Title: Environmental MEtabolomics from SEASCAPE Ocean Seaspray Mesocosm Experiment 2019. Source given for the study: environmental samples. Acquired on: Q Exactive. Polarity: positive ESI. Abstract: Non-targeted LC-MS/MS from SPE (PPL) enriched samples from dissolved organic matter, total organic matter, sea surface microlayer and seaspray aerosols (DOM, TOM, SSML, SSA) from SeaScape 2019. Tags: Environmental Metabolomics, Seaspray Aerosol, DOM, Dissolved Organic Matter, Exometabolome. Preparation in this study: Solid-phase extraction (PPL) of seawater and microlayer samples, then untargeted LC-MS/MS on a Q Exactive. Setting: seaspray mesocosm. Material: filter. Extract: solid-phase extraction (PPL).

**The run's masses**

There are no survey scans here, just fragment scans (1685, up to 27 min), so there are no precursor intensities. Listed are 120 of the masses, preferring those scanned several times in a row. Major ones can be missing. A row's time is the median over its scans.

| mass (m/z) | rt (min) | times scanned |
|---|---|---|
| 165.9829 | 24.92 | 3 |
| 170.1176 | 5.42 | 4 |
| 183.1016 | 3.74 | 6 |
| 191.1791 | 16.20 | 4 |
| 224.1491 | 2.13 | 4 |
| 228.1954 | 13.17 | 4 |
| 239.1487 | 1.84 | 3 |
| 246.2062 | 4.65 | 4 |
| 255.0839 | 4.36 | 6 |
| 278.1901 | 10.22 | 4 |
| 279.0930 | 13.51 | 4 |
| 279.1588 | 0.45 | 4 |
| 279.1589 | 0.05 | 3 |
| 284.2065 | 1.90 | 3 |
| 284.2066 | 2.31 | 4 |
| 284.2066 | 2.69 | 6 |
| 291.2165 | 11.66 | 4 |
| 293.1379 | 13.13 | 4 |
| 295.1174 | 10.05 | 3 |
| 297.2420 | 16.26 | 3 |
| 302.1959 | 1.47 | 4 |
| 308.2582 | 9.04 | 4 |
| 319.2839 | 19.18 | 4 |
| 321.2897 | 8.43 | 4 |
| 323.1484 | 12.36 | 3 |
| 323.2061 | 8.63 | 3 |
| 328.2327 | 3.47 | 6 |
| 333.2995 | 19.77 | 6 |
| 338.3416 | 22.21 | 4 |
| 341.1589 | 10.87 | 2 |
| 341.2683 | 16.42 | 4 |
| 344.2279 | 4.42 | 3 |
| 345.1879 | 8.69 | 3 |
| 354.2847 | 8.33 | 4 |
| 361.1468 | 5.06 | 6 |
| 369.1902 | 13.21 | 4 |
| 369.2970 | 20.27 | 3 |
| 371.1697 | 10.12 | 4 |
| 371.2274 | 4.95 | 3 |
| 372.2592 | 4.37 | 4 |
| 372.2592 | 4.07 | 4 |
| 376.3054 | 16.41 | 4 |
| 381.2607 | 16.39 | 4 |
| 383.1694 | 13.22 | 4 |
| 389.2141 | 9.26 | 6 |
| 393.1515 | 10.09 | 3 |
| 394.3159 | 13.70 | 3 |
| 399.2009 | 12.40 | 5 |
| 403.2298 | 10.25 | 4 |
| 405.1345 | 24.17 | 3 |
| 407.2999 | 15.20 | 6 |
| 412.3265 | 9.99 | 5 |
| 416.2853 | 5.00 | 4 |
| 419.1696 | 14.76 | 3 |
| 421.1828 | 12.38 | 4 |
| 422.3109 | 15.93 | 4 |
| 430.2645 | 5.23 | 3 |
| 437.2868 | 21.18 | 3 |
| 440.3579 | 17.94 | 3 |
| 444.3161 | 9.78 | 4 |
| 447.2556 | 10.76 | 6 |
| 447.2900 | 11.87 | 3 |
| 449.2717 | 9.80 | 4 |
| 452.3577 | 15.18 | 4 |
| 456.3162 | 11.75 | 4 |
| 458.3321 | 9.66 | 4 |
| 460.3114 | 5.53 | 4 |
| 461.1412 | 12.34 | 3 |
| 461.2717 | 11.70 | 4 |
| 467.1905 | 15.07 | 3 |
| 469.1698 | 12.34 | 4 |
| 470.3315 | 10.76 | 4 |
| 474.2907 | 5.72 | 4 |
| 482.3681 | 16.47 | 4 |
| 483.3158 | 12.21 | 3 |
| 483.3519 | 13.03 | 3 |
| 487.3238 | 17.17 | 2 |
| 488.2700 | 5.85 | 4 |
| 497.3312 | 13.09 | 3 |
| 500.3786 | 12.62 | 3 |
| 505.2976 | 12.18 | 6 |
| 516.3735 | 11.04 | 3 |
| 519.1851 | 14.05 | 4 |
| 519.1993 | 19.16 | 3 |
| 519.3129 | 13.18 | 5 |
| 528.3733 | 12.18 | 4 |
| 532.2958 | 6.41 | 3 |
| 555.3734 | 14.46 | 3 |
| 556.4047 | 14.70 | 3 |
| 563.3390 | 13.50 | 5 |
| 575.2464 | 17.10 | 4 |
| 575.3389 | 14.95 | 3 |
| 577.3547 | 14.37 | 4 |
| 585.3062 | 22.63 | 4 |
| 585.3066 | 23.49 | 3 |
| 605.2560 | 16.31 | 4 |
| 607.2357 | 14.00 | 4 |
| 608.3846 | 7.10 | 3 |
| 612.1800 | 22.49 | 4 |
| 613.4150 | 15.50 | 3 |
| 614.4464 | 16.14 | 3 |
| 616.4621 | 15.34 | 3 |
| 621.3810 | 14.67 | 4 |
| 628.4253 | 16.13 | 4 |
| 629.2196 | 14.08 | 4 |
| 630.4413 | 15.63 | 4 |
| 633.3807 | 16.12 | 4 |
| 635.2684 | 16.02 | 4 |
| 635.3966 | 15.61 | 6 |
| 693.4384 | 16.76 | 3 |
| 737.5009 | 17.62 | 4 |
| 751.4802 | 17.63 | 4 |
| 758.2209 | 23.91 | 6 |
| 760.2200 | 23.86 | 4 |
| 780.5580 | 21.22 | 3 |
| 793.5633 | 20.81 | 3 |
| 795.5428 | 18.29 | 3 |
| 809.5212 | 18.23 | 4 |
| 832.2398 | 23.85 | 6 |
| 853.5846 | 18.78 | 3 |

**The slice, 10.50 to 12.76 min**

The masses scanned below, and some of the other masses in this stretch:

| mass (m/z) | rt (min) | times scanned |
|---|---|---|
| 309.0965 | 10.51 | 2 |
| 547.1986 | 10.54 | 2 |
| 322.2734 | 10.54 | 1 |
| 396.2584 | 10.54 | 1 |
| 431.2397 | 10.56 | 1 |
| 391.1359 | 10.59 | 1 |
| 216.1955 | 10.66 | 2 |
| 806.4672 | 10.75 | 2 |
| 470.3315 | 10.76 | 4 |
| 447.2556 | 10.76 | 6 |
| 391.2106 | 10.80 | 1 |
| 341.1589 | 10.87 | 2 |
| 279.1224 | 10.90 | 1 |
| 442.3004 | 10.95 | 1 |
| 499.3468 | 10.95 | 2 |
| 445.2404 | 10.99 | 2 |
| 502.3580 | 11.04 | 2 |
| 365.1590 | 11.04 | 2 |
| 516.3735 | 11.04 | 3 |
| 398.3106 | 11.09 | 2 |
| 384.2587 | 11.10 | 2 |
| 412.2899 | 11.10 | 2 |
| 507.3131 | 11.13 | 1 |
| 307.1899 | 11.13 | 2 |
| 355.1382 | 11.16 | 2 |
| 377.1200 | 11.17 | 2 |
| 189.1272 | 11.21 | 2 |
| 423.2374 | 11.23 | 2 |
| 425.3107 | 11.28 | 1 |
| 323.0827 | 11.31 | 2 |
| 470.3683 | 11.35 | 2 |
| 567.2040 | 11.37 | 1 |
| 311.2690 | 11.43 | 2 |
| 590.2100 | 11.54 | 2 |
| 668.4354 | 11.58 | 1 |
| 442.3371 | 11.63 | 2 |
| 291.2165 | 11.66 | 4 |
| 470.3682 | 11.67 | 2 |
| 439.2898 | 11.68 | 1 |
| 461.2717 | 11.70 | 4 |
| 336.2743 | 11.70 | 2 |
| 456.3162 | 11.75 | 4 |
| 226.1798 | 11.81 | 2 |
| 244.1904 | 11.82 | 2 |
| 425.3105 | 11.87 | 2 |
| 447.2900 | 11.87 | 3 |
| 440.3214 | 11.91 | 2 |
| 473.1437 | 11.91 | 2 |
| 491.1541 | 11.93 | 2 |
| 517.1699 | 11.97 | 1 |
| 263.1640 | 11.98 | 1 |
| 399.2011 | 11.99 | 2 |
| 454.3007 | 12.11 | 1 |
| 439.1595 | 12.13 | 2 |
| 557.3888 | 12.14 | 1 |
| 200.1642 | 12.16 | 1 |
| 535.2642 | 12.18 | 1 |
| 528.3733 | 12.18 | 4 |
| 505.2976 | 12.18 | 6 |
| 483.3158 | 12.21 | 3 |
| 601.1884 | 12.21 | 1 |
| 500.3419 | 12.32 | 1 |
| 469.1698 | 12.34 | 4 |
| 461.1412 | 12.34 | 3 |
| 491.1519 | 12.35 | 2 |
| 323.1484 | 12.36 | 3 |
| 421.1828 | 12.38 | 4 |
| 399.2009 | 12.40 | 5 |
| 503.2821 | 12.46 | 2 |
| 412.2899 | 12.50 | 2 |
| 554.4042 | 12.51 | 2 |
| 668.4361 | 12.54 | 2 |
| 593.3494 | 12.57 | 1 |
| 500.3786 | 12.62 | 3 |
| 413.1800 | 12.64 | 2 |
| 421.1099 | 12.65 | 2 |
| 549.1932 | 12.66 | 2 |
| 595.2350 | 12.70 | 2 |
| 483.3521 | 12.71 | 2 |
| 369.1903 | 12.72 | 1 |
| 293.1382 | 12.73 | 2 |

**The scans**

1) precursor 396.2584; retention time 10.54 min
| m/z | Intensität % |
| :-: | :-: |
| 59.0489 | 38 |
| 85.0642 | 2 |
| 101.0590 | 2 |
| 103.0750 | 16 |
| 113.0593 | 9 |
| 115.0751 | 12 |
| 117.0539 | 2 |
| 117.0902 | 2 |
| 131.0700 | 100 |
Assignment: Ion C18H38NO8+, likely [M+NH4]+ of C18H34O8; structure open.
Peak formulas, by exact mass: m/z 59.0489 C3H7O+; m/z 103.0750 C5H11O2+; m/z 113.0593 C6H9O2+; m/z 115.0751 C6H11O2+; m/z 131.0700 C6H11O3+

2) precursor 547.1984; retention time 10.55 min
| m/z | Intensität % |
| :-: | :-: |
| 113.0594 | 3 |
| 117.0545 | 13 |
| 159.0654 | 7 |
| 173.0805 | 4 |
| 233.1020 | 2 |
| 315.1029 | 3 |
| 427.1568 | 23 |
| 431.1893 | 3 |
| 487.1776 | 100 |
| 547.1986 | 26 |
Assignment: Ion C22H36NaO14+, likely [M+Na]+ of C22H36O14; structure open.
Peak formulas, by exact mass: m/z 117.0545 C5H9O3+; m/z 159.0654 C7H11O4+; m/z 427.1568 C18H28NaO10+; m/z 487.1776 C20H32NaO12+ (loss of C2H4O2); m/z 547.1986 C22H36NaO14+ precursor

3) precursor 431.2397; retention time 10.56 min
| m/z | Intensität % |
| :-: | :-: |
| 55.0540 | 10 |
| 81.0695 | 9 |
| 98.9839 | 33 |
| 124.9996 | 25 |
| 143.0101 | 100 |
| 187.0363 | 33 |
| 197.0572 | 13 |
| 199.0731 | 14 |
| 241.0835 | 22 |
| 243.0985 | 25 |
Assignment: Level 3: related to the [M+H]+ ion of a known compound, CCCCOCCOP(=O)(OCCOCCCC)OCCOCCC(C)O, with +O (+15.9949 Da). Likely C18H39O9P, observed as [M+H]+. Treat the relationship as a lead only.
Peak formulas, by exact mass: m/z 55.0540 C4H7+; m/z 81.0695 C6H9+; m/z 98.9839 H4O4P+; m/z 124.9996 C2H6O4P+; m/z 143.0101 C2H8O5P+; m/z 187.0363 C4H12O6P+; m/z 197.0572 C6H14O5P+; m/z 199.0731 C6H16O5P+; m/z 241.0835 C8H18O6P+; m/z 243.0985 C8H20O6P+

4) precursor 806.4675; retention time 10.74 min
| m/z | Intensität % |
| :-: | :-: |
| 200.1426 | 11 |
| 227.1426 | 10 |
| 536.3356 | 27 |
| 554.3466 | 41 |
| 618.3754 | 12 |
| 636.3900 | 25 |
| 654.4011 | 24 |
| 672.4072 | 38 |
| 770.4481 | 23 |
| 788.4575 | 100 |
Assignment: Precursor loses H2O to 788.4575.

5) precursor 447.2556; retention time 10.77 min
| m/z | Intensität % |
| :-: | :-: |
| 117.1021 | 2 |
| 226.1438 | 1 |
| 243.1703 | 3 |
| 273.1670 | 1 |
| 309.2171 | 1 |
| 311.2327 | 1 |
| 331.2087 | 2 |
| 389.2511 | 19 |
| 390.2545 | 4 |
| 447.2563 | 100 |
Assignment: Ion C20H40NaO9+, likely [M+Na]+ of C20H40O9; structure open.
Peak formulas, by exact mass: m/z 273.1670 C12H26NaO5+; m/z 331.2087 C15H32NaO6+; m/z 389.2511 C18H38NaO7+ (loss of C2H2O2); m/z 447.2563 C20H40NaO9+ precursor
Structure candidates for C20H40O9 [M+Na]+, most likely first: CC(O)COC(C)COC(C)COC(C)COC(C)COC(C)COCC(=O)O (in silico) (5%); CC(CO)OCC(C)OCC(C)OCC(C)OCC(C)OCC(C)OCC(=O)O (in silico) (5%); O=C(O)COCCCOCCCOCCCOCCCOCCCOCCCO (in silico) (3%); other (87%)

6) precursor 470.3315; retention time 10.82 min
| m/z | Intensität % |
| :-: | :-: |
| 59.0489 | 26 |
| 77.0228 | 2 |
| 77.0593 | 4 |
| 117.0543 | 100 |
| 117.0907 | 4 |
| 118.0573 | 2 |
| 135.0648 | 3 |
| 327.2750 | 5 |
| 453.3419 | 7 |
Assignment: Ion C22H48NO9+, likely [M+NH4]+ of C22H44O9; structure open.
Peak formulas, by exact mass: m/z 59.0489 C3H7O+; m/z 77.0593 C3H9O2+; m/z 117.0543 C5H9O3+

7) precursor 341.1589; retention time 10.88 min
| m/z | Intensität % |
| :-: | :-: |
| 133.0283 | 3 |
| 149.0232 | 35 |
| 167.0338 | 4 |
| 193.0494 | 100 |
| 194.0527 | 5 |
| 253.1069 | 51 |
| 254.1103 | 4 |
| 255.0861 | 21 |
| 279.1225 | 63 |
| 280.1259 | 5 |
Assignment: Ion C17H25O7+, likely [M+H]+ of C17H24O7; structure open. Likely class: Benzene and substituted derivatives.
Peak formulas, by exact mass: m/z 149.0232 C8H5O3+; m/z 167.0338 C8H7O4+; m/z 193.0494 C10H9O4+; m/z 253.1069 C13H17O5+ (loss of C4H8O2); m/z 255.0861 C12H15O6+ (loss of C5H10O); m/z 279.1225 C15H19O5+ (loss of C2H6O2)

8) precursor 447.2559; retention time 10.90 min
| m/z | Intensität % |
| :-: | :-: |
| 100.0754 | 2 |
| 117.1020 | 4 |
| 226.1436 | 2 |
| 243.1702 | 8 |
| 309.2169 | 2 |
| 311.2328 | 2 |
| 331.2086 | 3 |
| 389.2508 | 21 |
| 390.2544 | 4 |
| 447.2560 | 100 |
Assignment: Ion C20H40NaO9+, likely [M+Na]+ of C20H40O9; structure open.
Peak formulas, by exact mass: m/z 331.2086 C15H32NaO6+; m/z 389.2508 C18H38NaO7+ (loss of C2H2O2); m/z 447.2560 C20H40NaO9+ precursor
Structure candidates for C20H40O9 [M+Na]+, most likely first: CC(O)COC(C)COC(C)COC(C)COC(C)COC(C)COCC(=O)O (in silico) (5%); CC(CO)OCC(C)OCC(C)OCC(C)OCC(C)OCC(C)OCC(=O)O (in silico) (5%); O=C(O)COCCCOCCCOCCCOCCCOCCCOCCCO (in silico) (3%); other (87%)

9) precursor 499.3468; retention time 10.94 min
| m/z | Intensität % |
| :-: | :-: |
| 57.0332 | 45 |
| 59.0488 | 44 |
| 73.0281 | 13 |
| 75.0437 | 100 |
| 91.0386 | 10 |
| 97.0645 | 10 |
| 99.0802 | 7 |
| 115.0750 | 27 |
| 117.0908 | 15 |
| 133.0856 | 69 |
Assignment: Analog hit: PPG (8) | CC(O)COC(C)COC(C)COC(C)COC(C)COC(C)COC(C)COC(C)CO | [M+H]+ | delta +15.9949 | +O. Formula C24H50O10, [M+H]+. The link is tentative.
Peak formulas, by exact mass: m/z 57.0332 C3H5O+; m/z 59.0488 C3H7O+; m/z 73.0281 C3H5O2+; m/z 75.0437 C3H7O2+; m/z 99.0802 C6H11O+; m/z 115.0750 C6H11O2+; m/z 117.0908 C6H13O2+; m/z 133.0856 C6H13O3+

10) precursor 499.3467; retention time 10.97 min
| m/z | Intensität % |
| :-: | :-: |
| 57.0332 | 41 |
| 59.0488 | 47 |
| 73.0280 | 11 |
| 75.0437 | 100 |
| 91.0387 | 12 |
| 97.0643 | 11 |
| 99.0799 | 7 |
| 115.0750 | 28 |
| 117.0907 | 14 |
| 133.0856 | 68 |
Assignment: The ion is C24H51O10+.
Peak formulas, by exact mass: m/z 57.0332 C3H5O+; m/z 59.0488 C3H7O+; m/z 73.0280 C3H5O2+; m/z 75.0437 C3H7O2+; m/z 91.0387 C3H7O3+; m/z 97.0643 C6H9O+; m/z 99.0799 C6H11O+; m/z 115.0750 C6H11O2+; m/z 117.0907 C6H13O2+; m/z 133.0856 C6H13O3+

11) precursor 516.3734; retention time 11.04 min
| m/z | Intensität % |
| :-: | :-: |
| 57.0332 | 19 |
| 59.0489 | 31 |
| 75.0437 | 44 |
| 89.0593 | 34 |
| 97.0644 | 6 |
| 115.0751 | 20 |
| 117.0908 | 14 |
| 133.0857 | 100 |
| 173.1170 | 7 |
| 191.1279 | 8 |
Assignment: Ion C24H54NO10+, likely [M+NH4]+ of C24H50O10; structure open. Likely class: Organooxygen compounds.
Peak formulas, by exact mass: m/z 57.0332 C3H5O+; m/z 59.0489 C3H7O+; m/z 75.0437 C3H7O2+; m/z 89.0593 C4H9O2+; m/z 97.0644 C6H9O+; m/z 115.0751 C6H11O2+; m/z 117.0908 C6H13O2+; m/z 133.0857 C6H13O3+; m/z 173.1170 C9H17O3+; m/z 191.1279 C9H19O4+

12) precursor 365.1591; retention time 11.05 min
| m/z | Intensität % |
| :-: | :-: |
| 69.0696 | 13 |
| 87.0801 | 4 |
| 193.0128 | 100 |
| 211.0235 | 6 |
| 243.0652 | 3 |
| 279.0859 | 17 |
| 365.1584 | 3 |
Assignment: Ion formula probably C19H25O7+.
Peak formulas, by exact mass: m/z 69.0696 C5H9+; m/z 193.0128 C9H5O5+; m/z 211.0235 C9H7O6+; m/z 279.0859 C14H15O6+ (loss of C5H10O); m/z 365.1584 C19H25O7+ precursor

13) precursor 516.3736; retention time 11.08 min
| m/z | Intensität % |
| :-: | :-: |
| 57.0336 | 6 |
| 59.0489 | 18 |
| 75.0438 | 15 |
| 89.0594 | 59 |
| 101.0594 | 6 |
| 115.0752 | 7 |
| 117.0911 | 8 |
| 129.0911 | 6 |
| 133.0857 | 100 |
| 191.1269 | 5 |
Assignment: Ion C24H54NO10+, likely [M+NH4]+ of C24H50O10; structure open. Likely class: Organooxygen compounds.
Peak formulas, by exact mass: m/z 57.0336 C3H5O+; m/z 59.0489 C3H7O+; m/z 75.0438 C3H7O2+; m/z 89.0594 C4H9O2+; m/z 101.0594 C5H9O2+; m/z 115.0752 C6H11O2+; m/z 117.0911 C6H13O2+; m/z 129.0911 C7H13O2+; m/z 133.0857 C6H13O3+; m/z 191.1269 C9H19O4+

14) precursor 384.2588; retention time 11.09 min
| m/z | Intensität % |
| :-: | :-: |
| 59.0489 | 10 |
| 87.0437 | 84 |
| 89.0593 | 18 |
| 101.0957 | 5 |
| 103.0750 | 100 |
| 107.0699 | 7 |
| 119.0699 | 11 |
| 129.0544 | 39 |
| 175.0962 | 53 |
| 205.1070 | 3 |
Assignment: Ion C17H38NO8+, likely [M+NH4]+ of C17H34O8; structure open.
Peak formulas, by exact mass: m/z 59.0489 C3H7O+; m/z 87.0437 C4H7O2+; m/z 89.0593 C4H9O2+; m/z 101.0957 C6H13O+; m/z 103.0750 C5H11O2+; m/z 107.0699 C4H11O3+; m/z 119.0699 C5H11O3+; m/z 129.0544 C6H9O3+; m/z 175.0962 C8H15O4+

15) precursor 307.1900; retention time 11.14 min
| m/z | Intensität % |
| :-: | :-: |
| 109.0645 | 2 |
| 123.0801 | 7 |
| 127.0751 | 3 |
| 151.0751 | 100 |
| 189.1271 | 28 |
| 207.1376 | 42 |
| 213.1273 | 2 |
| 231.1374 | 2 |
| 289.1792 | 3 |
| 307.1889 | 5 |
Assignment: The ion is C18H27O4+.
Peak formulas, by exact mass: m/z 123.0801 C8H11O+; m/z 151.0751 C9H11O2+; m/z 189.1271 C13H17O+; m/z 207.1376 C13H19O2+; m/z 307.1889 C18H27O4+ precursor

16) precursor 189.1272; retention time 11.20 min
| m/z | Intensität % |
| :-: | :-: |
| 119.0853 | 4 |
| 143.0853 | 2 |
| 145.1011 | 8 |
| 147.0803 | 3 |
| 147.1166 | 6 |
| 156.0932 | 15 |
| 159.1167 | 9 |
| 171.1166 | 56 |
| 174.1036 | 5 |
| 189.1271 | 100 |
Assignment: The ion is C13H17O+.
Peak formulas, by exact mass: m/z 119.0853 C9H11+ (loss of C4H6O); m/z 145.1011 C11H13+ (loss of C2H4O); m/z 147.0803 C10H11O+ (loss of C3H6); m/z 147.1166 C11H15+ (loss of C2H2O); m/z 156.0932 C12H12+•; m/z 159.1167 C12H15+ (loss of CH2O); m/z 171.1166 C13H15+ (loss of H2O); m/z 189.1271 C13H17O+ precursor

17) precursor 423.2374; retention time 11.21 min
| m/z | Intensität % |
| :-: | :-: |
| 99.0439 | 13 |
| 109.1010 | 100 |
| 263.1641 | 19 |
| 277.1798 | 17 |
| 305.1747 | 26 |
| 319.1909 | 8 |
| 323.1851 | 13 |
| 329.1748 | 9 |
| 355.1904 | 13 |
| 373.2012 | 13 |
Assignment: The ion is C23H35O7+.
Peak formulas, by exact mass: m/z 99.0439 C5H7O2+; m/z 109.1010 C8H13+; m/z 263.1641 C16H23O3+; m/z 277.1798 C17H25O3+; m/z 305.1747 C18H25O4+; m/z 323.1851 C18H27O5+; m/z 329.1748 C20H25O4+; m/z 355.1904 C22H27O4+; m/z 373.2012 C22H29O5+

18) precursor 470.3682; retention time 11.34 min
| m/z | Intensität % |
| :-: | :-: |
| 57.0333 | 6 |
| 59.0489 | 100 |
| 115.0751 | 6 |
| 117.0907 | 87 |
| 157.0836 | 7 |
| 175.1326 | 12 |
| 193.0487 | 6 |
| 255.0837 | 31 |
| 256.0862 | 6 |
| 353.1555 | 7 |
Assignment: Ion C23H52NO8+, likely [M+NH4]+ of C23H48O8; structure open. Likely class: Organooxygen compounds.
Peak formulas, by exact mass: m/z 57.0333 C3H5O+; m/z 59.0489 C3H7O+; m/z 115.0751 C6H11O2+; m/z 117.0907 C6H13O2+; m/z 175.1326 C9H19O3+
Structure candidates for C23H48O8 [M+NH4]+, most likely first: CCOC(C)COC(C)COC(C)COC(C)COC(C)COC(C)COC(C)CO (24%); CCOCC(C)OCC(C)OCC(C)OCC(C)OCC(C)OCC(C)OCC(C)O (15%); other (61%)

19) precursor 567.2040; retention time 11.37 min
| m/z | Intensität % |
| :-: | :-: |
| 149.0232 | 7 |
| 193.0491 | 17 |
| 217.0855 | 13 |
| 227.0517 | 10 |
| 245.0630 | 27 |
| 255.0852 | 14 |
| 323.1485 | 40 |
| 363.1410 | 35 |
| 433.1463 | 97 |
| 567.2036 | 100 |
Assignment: Ion C25H36NaO13+, likely [M+Na]+ of C25H36O13; structure open.
Peak formulas, by exact mass: m/z 149.0232 C8H5O3+; m/z 193.0491 C10H9O4+; m/z 217.0855 C13H13O3+; m/z 227.0517 C8H12NaO6+; m/z 245.0630 C8H14NaO7+; m/z 255.0852 C12H15O6+; m/z 323.1485 C17H23O6+; m/z 363.1410 C17H24NaO7+; m/z 433.1463 C20H26NaO9+; m/z 567.2036 C25H36NaO13+ precursor

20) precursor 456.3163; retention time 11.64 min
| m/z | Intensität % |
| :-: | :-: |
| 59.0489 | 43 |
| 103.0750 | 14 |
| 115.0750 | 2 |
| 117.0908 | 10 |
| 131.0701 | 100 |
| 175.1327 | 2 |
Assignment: Ion C21H46NO9+, likely [M+NH4]+ of C21H42O9; structure open.
Peak formulas, by exact mass: m/z 59.0489 C3H7O+; m/z 103.0750 C5H11O2+; m/z 117.0908 C6H13O2+; m/z 131.0701 C6H11O3+
Structure candidates for C21H42O9 [M+NH4]+, most likely first: CC(O)COC(C)COC(C)COC(C)COC(C)COC(C)COC(C)C(=O)O (in silico) (15%); CC(O)COC(C)COC(C)COC(C)COC(C)COC(C)COCCC(=O)O (5%); other (80%)

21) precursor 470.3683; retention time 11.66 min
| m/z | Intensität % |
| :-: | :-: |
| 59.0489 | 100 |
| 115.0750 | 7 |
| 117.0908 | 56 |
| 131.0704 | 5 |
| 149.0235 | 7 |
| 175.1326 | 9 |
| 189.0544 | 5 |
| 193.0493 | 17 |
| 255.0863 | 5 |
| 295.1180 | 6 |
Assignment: Ion C23H52NO8+, likely [M+NH4]+ of C23H48O8; structure open. Likely class: Organooxygen compounds.
Peak formulas, by exact mass: m/z 59.0489 C3H7O+; m/z 115.0750 C6H11O2+; m/z 117.0908 C6H13O2+; m/z 131.0704 C6H11O3+; m/z 175.1326 C9H19O3+
Structure candidates for C23H48O8 [M+NH4]+, most likely first: CCOCC(C)OCC(C)OCC(C)OCC(C)OCC(C)OCC(C)OCC(C)O (19%); CCOC(C)COC(C)COC(C)COC(C)COC(C)COC(C)COC(C)CO (18%); other (63%)

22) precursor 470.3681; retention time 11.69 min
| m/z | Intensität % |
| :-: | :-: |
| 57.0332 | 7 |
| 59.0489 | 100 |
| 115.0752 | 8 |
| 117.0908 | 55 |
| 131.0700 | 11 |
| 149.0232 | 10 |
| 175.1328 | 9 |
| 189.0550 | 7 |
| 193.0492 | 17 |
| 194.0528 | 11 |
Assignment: Ion C23H52NO8+, likely [M+NH4]+ of C23H48O8; structure open. Likely class: Organooxygen compounds.
Peak formulas, by exact mass: m/z 57.0332 C3H5O+; m/z 59.0489 C3H7O+; m/z 115.0752 C6H11O2+; m/z 117.0908 C6H13O2+; m/z 131.0700 C6H11O3+; m/z 175.1328 C9H19O3+
Structure candidates for C23H48O8 [M+NH4]+, most likely first: CCOC(C)COC(C)COC(C)COC(C)COC(C)COC(C)COC(C)CO (23%); CCOCC(C)OCC(C)OCC(C)OCC(C)OCC(C)OCC(C)OCC(C)O (16%); other (61%)

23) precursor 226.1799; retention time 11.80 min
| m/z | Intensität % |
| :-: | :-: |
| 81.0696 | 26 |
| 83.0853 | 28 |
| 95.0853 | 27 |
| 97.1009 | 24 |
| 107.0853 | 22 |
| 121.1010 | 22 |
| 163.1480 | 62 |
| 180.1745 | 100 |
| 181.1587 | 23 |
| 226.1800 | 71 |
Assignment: Level 3: related to the [M+H-H2O]+ ion of Brassylic acid, O=C(O)CCCCCCCCCCCC(=O)O, with +HN -O (-0.9840 Da). Ion formula C13H24NO2+. The link is tentative.
Peak formulas, by exact mass: m/z 81.0696 C6H9+; m/z 83.0853 C6H11+; m/z 95.0853 C7H11+; m/z 97.1009 C7H13+; m/z 107.0853 C8H11+; m/z 121.1010 C9H13+; m/z 163.1480 C12H19+ (loss of CH5NO2); m/z 180.1745 C12H22N+ (loss of CH2O2); m/z 181.1587 C12H21O+ (loss of CH3NO); m/z 226.1800 C13H24NO2+ precursor

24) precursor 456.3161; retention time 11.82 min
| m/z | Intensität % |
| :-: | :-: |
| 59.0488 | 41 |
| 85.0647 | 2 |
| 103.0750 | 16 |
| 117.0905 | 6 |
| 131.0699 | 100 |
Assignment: Ion C21H46NO9+, likely [M+NH4]+ of C21H42O9; structure open.
Peak formulas, by exact mass: m/z 59.0488 C3H7O+; m/z 103.0750 C5H11O2+; m/z 117.0905 C6H13O2+; m/z 131.0699 C6H11O3+
Structure candidates for C21H42O9 [M+NH4]+, most likely first: CC(O)COC(C)COC(C)COC(C)COC(C)COC(C)COC(C)C(=O)O (in silico) (15%); CC(O)COC(C)COC(C)COC(C)COC(C)COC(C)COCCC(=O)O (5%); other (80%)

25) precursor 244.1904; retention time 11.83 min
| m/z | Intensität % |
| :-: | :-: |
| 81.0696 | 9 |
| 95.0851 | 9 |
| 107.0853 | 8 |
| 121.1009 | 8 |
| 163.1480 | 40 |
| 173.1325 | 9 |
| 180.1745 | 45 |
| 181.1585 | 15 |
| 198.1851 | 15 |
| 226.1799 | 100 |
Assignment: Ion C13H26NO3+, likely [M+H]+ of C13H25NO3; structure open. Likely class: Fatty Acyls.
Peak formulas, by exact mass: m/z 81.0696 C6H9+; m/z 95.0851 C7H11+; m/z 107.0853 C8H11+; m/z 121.1009 C9H13+; m/z 163.1480 C12H19+; m/z 173.1325 C13H17+; m/z 180.1745 C12H22N+ (loss of CH2O2 + H2O); m/z 181.1585 C12H21O+ (loss of CH5NO2); m/z 198.1851 C12H24NO+ (loss of CH2O2); m/z 226.1799 C13H24NO2+ (loss of H2O)
Structure candidates for C13H25NO3 [M+H]+, most likely first: 13-amino-13-oxotridecanoic acid, NC(=O)CCCCCCCCCCCC(=O)O (in silico) (21%); other (79%)

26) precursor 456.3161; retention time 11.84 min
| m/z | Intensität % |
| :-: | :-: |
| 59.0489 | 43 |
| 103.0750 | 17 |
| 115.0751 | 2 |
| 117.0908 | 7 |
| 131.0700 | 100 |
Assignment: Ion C21H46NO9+, likely [M+NH4]+ of C21H42O9; structure open.
Peak formulas, by exact mass: m/z 59.0489 C3H7O+; m/z 103.0750 C5H11O2+; m/z 117.0908 C6H13O2+; m/z 131.0700 C6H11O3+
Structure candidates for C21H42O9 [M+NH4]+, most likely first: CC(O)COC(C)COC(C)COC(C)COC(C)COC(C)COC(C)C(=O)O (in silico) (15%); CC(O)COC(C)COC(C)COC(C)COC(C)COC(C)COCCC(=O)O (5%); other (80%)

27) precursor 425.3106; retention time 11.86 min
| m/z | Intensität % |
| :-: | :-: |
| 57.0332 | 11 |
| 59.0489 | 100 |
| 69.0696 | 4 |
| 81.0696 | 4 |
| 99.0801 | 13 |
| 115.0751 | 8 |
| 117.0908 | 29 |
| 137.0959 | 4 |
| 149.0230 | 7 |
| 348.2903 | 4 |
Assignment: Formula C21H44O8, ion [M+H]+. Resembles PPG (7) (CC(O)COC(C)COC(C)COC(C)COC(C)COC(C)COC(C)CO) but not peak for peak; possibly an isomer.
Peak formulas, by exact mass: m/z 57.0332 C3H5O+; m/z 59.0489 C3H7O+; m/z 99.0801 C6H11O+; m/z 115.0751 C6H11O2+; m/z 117.0908 C6H13O2+

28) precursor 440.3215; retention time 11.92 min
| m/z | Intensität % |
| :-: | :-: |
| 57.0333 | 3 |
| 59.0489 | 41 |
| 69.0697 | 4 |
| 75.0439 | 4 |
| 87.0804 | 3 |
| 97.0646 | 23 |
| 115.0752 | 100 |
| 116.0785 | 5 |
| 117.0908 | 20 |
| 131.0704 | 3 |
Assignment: Ion C21H46NO8+, likely [M+NH4]+ of C21H42O8; structure open.
Peak formulas, by exact mass: m/z 59.0489 C3H7O+; m/z 69.0697 C5H9+; m/z 75.0439 C3H7O2+; m/z 97.0646 C6H9O+; m/z 115.0752 C6H11O2+; m/z 117.0908 C6H13O2+
Structure candidates for C21H42O8 [M+NH4]+, most likely first: CC(O)COC(C)COC(C)COC(C)COC(C)COC(C)COCC1CO1 (in silico) (10%); CC(=O)COC(C)COC(C)COC(C)COC(C)COC(C)COC(C)CO (in silico) (3%); other (87%)

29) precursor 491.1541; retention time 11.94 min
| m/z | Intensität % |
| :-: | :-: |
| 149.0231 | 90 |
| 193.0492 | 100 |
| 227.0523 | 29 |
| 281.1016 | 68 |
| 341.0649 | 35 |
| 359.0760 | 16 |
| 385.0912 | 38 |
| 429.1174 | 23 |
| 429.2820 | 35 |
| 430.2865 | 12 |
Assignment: Ion formula probably C24H27O11+. This ion alone may not settle the call.
Peak formulas, by exact mass: m/z 149.0231 C8H5O3+; m/z 193.0492 C10H9O4+; m/z 281.1016 C14H17O6+; m/z 341.0649 C18H13O7+; m/z 359.0760 C18H15O8+; m/z 385.0912 C20H17O8+; m/z 429.1174 C22H21O9+ (loss of C2H6O2)

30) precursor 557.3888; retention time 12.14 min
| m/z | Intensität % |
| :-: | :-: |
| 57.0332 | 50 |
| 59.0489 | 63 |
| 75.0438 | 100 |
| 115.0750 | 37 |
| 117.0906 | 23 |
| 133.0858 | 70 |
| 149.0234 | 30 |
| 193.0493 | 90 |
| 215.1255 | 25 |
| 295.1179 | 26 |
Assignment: Ion C27H57O11+, likely [M+H]+ of C27H56O11; structure open.
Peak formulas, by exact mass: m/z 57.0332 C3H5O+; m/z 59.0489 C3H7O+; m/z 75.0438 C3H7O2+; m/z 115.0750 C6H11O2+; m/z 117.0906 C6H13O2+; m/z 133.0858 C6H13O3+; m/z 149.0234 C8H5O3+; m/z 193.0493 C10H9O4+

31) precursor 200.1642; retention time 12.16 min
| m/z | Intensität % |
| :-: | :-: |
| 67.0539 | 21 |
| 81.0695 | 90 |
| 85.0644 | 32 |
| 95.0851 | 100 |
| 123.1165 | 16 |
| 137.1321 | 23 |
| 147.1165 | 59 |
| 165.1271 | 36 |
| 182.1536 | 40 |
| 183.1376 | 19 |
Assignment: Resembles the [M+H]+ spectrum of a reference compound (CCCC(C)CC(CN)CC(=O)O, m/z 188.1645); the precursor differs by +C. So [M+H]+ of C11H21NO2. The scaffold is a hypothesis.
Peak formulas, by exact mass: m/z 67.0539 C5H7+; m/z 81.0695 C6H9+; m/z 85.0644 C5H9O+; m/z 95.0851 C7H11+; m/z 123.1165 C9H15+ (loss of C2H7NO2); m/z 137.1321 C10H17+ (loss of CH5NO2); m/z 147.1165 C11H15+ (loss of 2 H2O + NH3); m/z 165.1271 C11H17O+ (loss of H2O + NH3); m/z 182.1536 C11H20NO+ (loss of H2O); m/z 183.1376 C11H19O2+ (loss of NH3)

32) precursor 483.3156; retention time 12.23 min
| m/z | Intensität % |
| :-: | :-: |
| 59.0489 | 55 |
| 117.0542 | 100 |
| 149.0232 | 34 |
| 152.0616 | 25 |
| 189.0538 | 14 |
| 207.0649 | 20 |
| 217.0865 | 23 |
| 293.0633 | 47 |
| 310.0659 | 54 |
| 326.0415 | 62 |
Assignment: Ion C23H47O10+, likely [M+H]+ of C23H46O10; structure open. This ion alone may not settle the call.
Peak formulas, by exact mass: m/z 59.0489 C3H7O+; m/z 117.0542 C5H9O3+; m/z 149.0232 C8H5O3+; m/z 152.0616 C12H8+•; m/z 189.0538 C11H9O3+; m/z 207.0649 C11H11O4+

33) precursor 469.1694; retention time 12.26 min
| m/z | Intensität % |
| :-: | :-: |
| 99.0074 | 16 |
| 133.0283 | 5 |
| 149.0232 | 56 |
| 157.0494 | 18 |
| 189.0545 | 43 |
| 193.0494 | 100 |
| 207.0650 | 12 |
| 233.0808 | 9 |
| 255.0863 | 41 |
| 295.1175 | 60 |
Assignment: Ion C22H29O11+, likely [M+H]+ of C22H28O11; structure open.
Peak formulas, by exact mass: m/z 99.0074 C4H3O3+; m/z 133.0283 C8H5O2+; m/z 149.0232 C8H5O3+; m/z 157.0494 C7H9O4+; m/z 189.0545 C11H9O3+; m/z 193.0494 C10H9O4+; m/z 207.0650 C11H11O4+; m/z 233.0808 C13H13O4+; m/z 255.0863 C12H15O6+; m/z 295.1175 C15H19O6+

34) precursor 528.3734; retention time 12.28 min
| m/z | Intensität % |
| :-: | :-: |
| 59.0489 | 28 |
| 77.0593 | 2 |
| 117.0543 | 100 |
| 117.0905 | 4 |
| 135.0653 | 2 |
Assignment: Ion C25H54NO10+, likely [M+NH4]+ of C25H50O10; structure open.
Peak formulas, by exact mass: m/z 59.0489 C3H7O+; m/z 117.0543 C5H9O3+; m/z 117.0905 C6H13O2+

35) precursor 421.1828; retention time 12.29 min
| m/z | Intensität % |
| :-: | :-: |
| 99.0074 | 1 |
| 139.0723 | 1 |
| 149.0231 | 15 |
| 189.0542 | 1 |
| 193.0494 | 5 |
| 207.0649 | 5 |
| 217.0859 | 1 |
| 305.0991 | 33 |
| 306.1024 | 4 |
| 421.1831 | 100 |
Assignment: Ion C20H30NaO8+, likely [M+Na]+ of C20H30O8; structure open. Likely class: Benzene and substituted derivatives.
Peak formulas, by exact mass: m/z 149.0231 C8H5O3+; m/z 193.0494 C10H9O4+; m/z 207.0649 C11H11O4+; m/z 217.0859 C13H13O3+; m/z 305.0991 C14H18NaO6+; m/z 421.1831 C20H30NaO8+ precursor
Structure candidates for C20H30O8 [M+Na]+, most likely first: bis[2-(2-ethoxyethoxy)ethyl] benzene-1,2-dicarboxylate, CCOCCOCCOC(=O)c1ccccc1C(=O)OCCOCCOCC (17%); bis[2-(2-ethoxyethoxy)ethyl] benzene-1,3-dicarboxylate, CCOCCOCCOC(=O)c1cccc(C(=O)OCCOCCOCC)c1 (9%); bis[2-(2-ethoxyethoxy)ethyl] benzene-1,4-dicarboxylate, CCOCCOCCOC(=O)c1ccc(C(=O)OCCOCCOCC)cc1 (8%); bis[1-(1-ethoxyethoxy)ethyl] benzene-1,4-dicarboxylate, CCOC(C)OC(C)OC(=O)c1ccc(C(=O)OC(C)OC(C)OCC)cc1 (5%); bis[2,2-bis(hydroxymethyl)butyl] benzene-1,4-dicarboxylate, CCC(CO)(CO)COC(=O)c1ccc(C(=O)OCC(CC)(CO)CO)cc1 (4%); other (57%)

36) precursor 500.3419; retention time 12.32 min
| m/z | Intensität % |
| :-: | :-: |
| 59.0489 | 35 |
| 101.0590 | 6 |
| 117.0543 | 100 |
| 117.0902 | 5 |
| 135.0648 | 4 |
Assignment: Ion C23H50NO10+, likely [M+NH4]+ of C23H46O10; structure open. This ion alone may not settle the call.
Peak formulas, by exact mass: m/z 59.0489 C3H7O+; m/z 101.0590 C5H9O2+; m/z 117.0543 C5H9O3+; m/z 117.0902 C6H13O2+

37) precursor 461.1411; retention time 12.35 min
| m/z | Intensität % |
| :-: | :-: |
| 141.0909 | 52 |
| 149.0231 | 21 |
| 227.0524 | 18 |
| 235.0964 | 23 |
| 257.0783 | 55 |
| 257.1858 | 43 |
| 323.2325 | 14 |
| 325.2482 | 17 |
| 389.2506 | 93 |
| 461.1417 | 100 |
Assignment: Ion C21H26NaO10+, likely [M+Na]+ of C21H26O10; structure open.

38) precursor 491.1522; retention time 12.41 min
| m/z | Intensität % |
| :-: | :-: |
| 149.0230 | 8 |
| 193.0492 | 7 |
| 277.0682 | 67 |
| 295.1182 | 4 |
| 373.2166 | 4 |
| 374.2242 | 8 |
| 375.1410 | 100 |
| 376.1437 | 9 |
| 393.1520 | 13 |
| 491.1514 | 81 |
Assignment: Elutes with scan 33, and together they fit one molecule, C22H28O11, as [M+H]+ there and [M+Na]+ here. So this ion is probably C22H28NaO11+.
Peak formulas, by exact mass: m/z 149.0230 C8H5O3+; m/z 193.0492 C10H9O4+; m/z 277.0682 C12H14NaO6+; m/z 375.1410 C18H24NaO7+; m/z 393.1520 C18H26NaO8+ (loss of C4H2O3); m/z 491.1514 C22H28NaO11+ precursor

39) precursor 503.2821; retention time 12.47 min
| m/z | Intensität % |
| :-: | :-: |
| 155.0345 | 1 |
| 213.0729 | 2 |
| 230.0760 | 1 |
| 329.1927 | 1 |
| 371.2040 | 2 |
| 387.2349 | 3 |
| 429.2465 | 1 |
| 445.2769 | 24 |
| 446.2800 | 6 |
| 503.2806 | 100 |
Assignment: Ion formula probably C23H44NaO10+.
Peak formulas, by exact mass: m/z 155.0345 C7H7O4+; m/z 213.0729 C8H14NaO5+; m/z 329.1927 C15H30NaO6+; m/z 371.2040 C17H32NaO7+; m/z 387.2349 C18H36NaO7+; m/z 429.2465 C22H37O8+; m/z 445.2769 C21H42NaO8+ (loss of C2H2O2); m/z 503.2806 C23H44NaO10+ precursor

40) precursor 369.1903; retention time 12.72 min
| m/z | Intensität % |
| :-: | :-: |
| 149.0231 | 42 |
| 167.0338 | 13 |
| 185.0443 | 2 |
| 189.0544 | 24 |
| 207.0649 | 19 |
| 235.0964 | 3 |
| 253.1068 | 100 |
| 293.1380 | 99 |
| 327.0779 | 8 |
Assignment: Ion formula probably C19H29O7+.
Peak formulas, by exact mass: m/z 149.0231 C8H5O3+; m/z 167.0338 C8H7O4+; m/z 189.0544 C11H9O3+; m/z 207.0649 C11H11O4+; m/z 253.1068 C13H17O5+; m/z 293.1380 C16H21O5+ (loss of C3H8O2)

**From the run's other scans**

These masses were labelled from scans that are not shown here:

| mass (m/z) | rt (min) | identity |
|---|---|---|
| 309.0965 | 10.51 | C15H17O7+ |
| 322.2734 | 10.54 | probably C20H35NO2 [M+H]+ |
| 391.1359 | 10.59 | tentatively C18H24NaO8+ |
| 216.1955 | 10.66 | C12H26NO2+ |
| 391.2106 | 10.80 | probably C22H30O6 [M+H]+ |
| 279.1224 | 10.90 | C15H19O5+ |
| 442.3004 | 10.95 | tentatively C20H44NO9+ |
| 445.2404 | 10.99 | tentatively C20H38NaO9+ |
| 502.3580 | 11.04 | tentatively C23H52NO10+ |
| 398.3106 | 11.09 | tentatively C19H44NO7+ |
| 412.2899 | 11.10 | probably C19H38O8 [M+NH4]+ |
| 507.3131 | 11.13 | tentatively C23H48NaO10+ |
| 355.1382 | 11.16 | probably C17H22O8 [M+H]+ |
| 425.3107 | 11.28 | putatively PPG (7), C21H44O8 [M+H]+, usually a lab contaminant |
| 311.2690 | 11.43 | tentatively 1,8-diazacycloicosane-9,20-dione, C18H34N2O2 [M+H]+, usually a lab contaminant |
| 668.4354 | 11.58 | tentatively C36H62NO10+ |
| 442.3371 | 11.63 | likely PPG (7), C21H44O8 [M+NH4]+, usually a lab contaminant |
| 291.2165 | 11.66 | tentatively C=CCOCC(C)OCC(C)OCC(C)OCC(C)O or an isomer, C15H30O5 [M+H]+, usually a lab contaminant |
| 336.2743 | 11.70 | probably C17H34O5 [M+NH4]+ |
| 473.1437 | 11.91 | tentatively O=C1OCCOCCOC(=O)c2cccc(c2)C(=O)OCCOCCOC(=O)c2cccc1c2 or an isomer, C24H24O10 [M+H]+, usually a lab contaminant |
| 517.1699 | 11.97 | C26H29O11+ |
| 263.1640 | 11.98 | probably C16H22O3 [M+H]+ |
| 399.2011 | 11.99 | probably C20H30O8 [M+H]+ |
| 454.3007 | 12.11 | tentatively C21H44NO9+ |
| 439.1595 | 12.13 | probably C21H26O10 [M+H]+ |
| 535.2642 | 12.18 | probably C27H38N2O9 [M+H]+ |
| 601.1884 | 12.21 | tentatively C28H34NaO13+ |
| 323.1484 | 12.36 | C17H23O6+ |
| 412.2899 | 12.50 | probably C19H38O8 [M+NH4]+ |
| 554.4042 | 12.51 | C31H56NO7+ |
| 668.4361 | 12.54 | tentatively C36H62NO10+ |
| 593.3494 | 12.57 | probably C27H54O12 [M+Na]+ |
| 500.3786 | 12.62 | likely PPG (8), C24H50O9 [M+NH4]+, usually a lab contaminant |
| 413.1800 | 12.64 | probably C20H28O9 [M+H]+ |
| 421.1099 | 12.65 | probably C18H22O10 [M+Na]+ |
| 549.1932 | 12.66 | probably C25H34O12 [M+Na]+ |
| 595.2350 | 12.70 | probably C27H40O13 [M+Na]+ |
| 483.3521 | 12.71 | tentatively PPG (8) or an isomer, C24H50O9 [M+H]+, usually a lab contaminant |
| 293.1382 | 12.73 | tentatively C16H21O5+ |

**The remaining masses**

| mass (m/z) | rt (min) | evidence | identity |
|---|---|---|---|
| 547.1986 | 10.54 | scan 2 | probably C22H36O14 [M+Na]+ |
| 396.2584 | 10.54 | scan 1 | probably C18H34O8 [M+NH4]+ |
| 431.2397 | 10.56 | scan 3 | probably C18H39O9P [M+H]+ |
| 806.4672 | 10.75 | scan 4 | not assigned |
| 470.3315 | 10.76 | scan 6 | probably C22H44O9 [M+NH4]+ |
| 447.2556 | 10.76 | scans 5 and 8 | probably C20H40O9 [M+Na]+ |
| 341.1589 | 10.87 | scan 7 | probably C17H24O7 [M+H]+ |
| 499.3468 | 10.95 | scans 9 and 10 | probably C24H50O10 [M+H]+ |
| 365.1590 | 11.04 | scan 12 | tentatively C19H25O7+ |
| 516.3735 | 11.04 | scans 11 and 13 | probably C24H50O10 [M+NH4]+ |
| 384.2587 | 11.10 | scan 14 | probably C17H34O8 [M+NH4]+ |
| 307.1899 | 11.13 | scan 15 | C18H27O4+ |
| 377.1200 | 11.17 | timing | probably [M+Na]+ of the molecule that gives 355.1382 (C17H22O8) |
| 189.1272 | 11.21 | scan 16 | C13H17O+ |
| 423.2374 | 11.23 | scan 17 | C23H35O7+ |
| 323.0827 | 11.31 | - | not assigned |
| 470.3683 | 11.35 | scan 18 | probably C23H48O8 [M+NH4]+ |
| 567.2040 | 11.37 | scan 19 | probably C25H36O13 [M+Na]+ |
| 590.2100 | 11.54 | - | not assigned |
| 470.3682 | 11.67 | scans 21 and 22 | probably C23H48O8 [M+NH4]+ |
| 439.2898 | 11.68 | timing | probably [M+H]+ of the molecule that gives 456.3162 (C21H42O9) |
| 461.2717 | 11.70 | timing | probably [M+Na]+ of the molecule that gives 456.3162 (C21H42O9) |
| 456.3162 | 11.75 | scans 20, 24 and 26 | probably C21H42O9 [M+NH4]+ |
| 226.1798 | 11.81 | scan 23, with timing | probably [M+H-H2O]+ of the molecule that gives 244.1904 (C13H25NO3) |
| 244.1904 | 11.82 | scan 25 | probably C13H25NO3 [M+H]+ |
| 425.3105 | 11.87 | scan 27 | tentatively PPG (7) or an isomer, C21H44O8 [M+H]+, usually a lab contaminant |
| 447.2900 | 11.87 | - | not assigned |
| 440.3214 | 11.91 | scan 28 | probably C21H42O8 [M+NH4]+ |
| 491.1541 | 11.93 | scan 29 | tentatively C24H27O11+ |
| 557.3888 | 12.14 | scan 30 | probably C27H56O11 [M+H]+ |
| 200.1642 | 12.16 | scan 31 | probably C11H21NO2 [M+H]+ |
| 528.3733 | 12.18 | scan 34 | probably C25H50O10 [M+NH4]+ |
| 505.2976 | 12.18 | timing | probably [M+Na]+ of the molecule that gives 483.3158 (C23H46O10) |
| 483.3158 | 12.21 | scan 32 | probably C23H46O10 [M+H]+ |
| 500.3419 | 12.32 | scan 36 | probably C23H46O10 [M+NH4]+ |
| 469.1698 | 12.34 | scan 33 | probably C22H28O11 [M+H]+ |
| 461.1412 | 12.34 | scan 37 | probably C21H26O10 [M+Na]+ |
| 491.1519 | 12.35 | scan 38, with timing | probably [M+Na]+ of the molecule that gives 469.1698 (C22H28O11) |
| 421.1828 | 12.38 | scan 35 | probably C20H30O8 [M+Na]+ |
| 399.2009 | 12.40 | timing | probably [M+H]+ of the molecule that gives 421.1828 (C20H30O8) |
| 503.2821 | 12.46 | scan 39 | tentatively C23H44NaO10+ |
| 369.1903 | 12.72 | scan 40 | tentatively C19H29O7+ |

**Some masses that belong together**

- At 11.16 min, 2 masses probably come from one molecule, C17H22O8: 355.1382 [M+H]+ and 377.1200 [M+Na]+.
- At 11.75 min, 3 masses probably come from one molecule, C21H42O9: 456.3162 [M+NH4]+, 439.2898 [M+H]+ and 461.2717 [M+Na]+.
- At 11.82 min, 2 masses probably come from one molecule, C13H25NO3: 244.1904 [M+H]+ and 226.1798 [M+H-H2O]+.
- At 12.21 min, 2 masses probably come from one molecule, C23H46O10: 483.3158 [M+H]+ and 505.2976 [M+Na]+.
- At 12.34 min, 2 masses probably come from one molecule, C22H28O11: 469.1698 [M+H]+ and 491.1519 [M+Na]+.
- At 12.38 min, 2 masses probably come from one molecule, C20H30O8: 421.1828 [M+Na]+ and 399.2009 [M+H]+.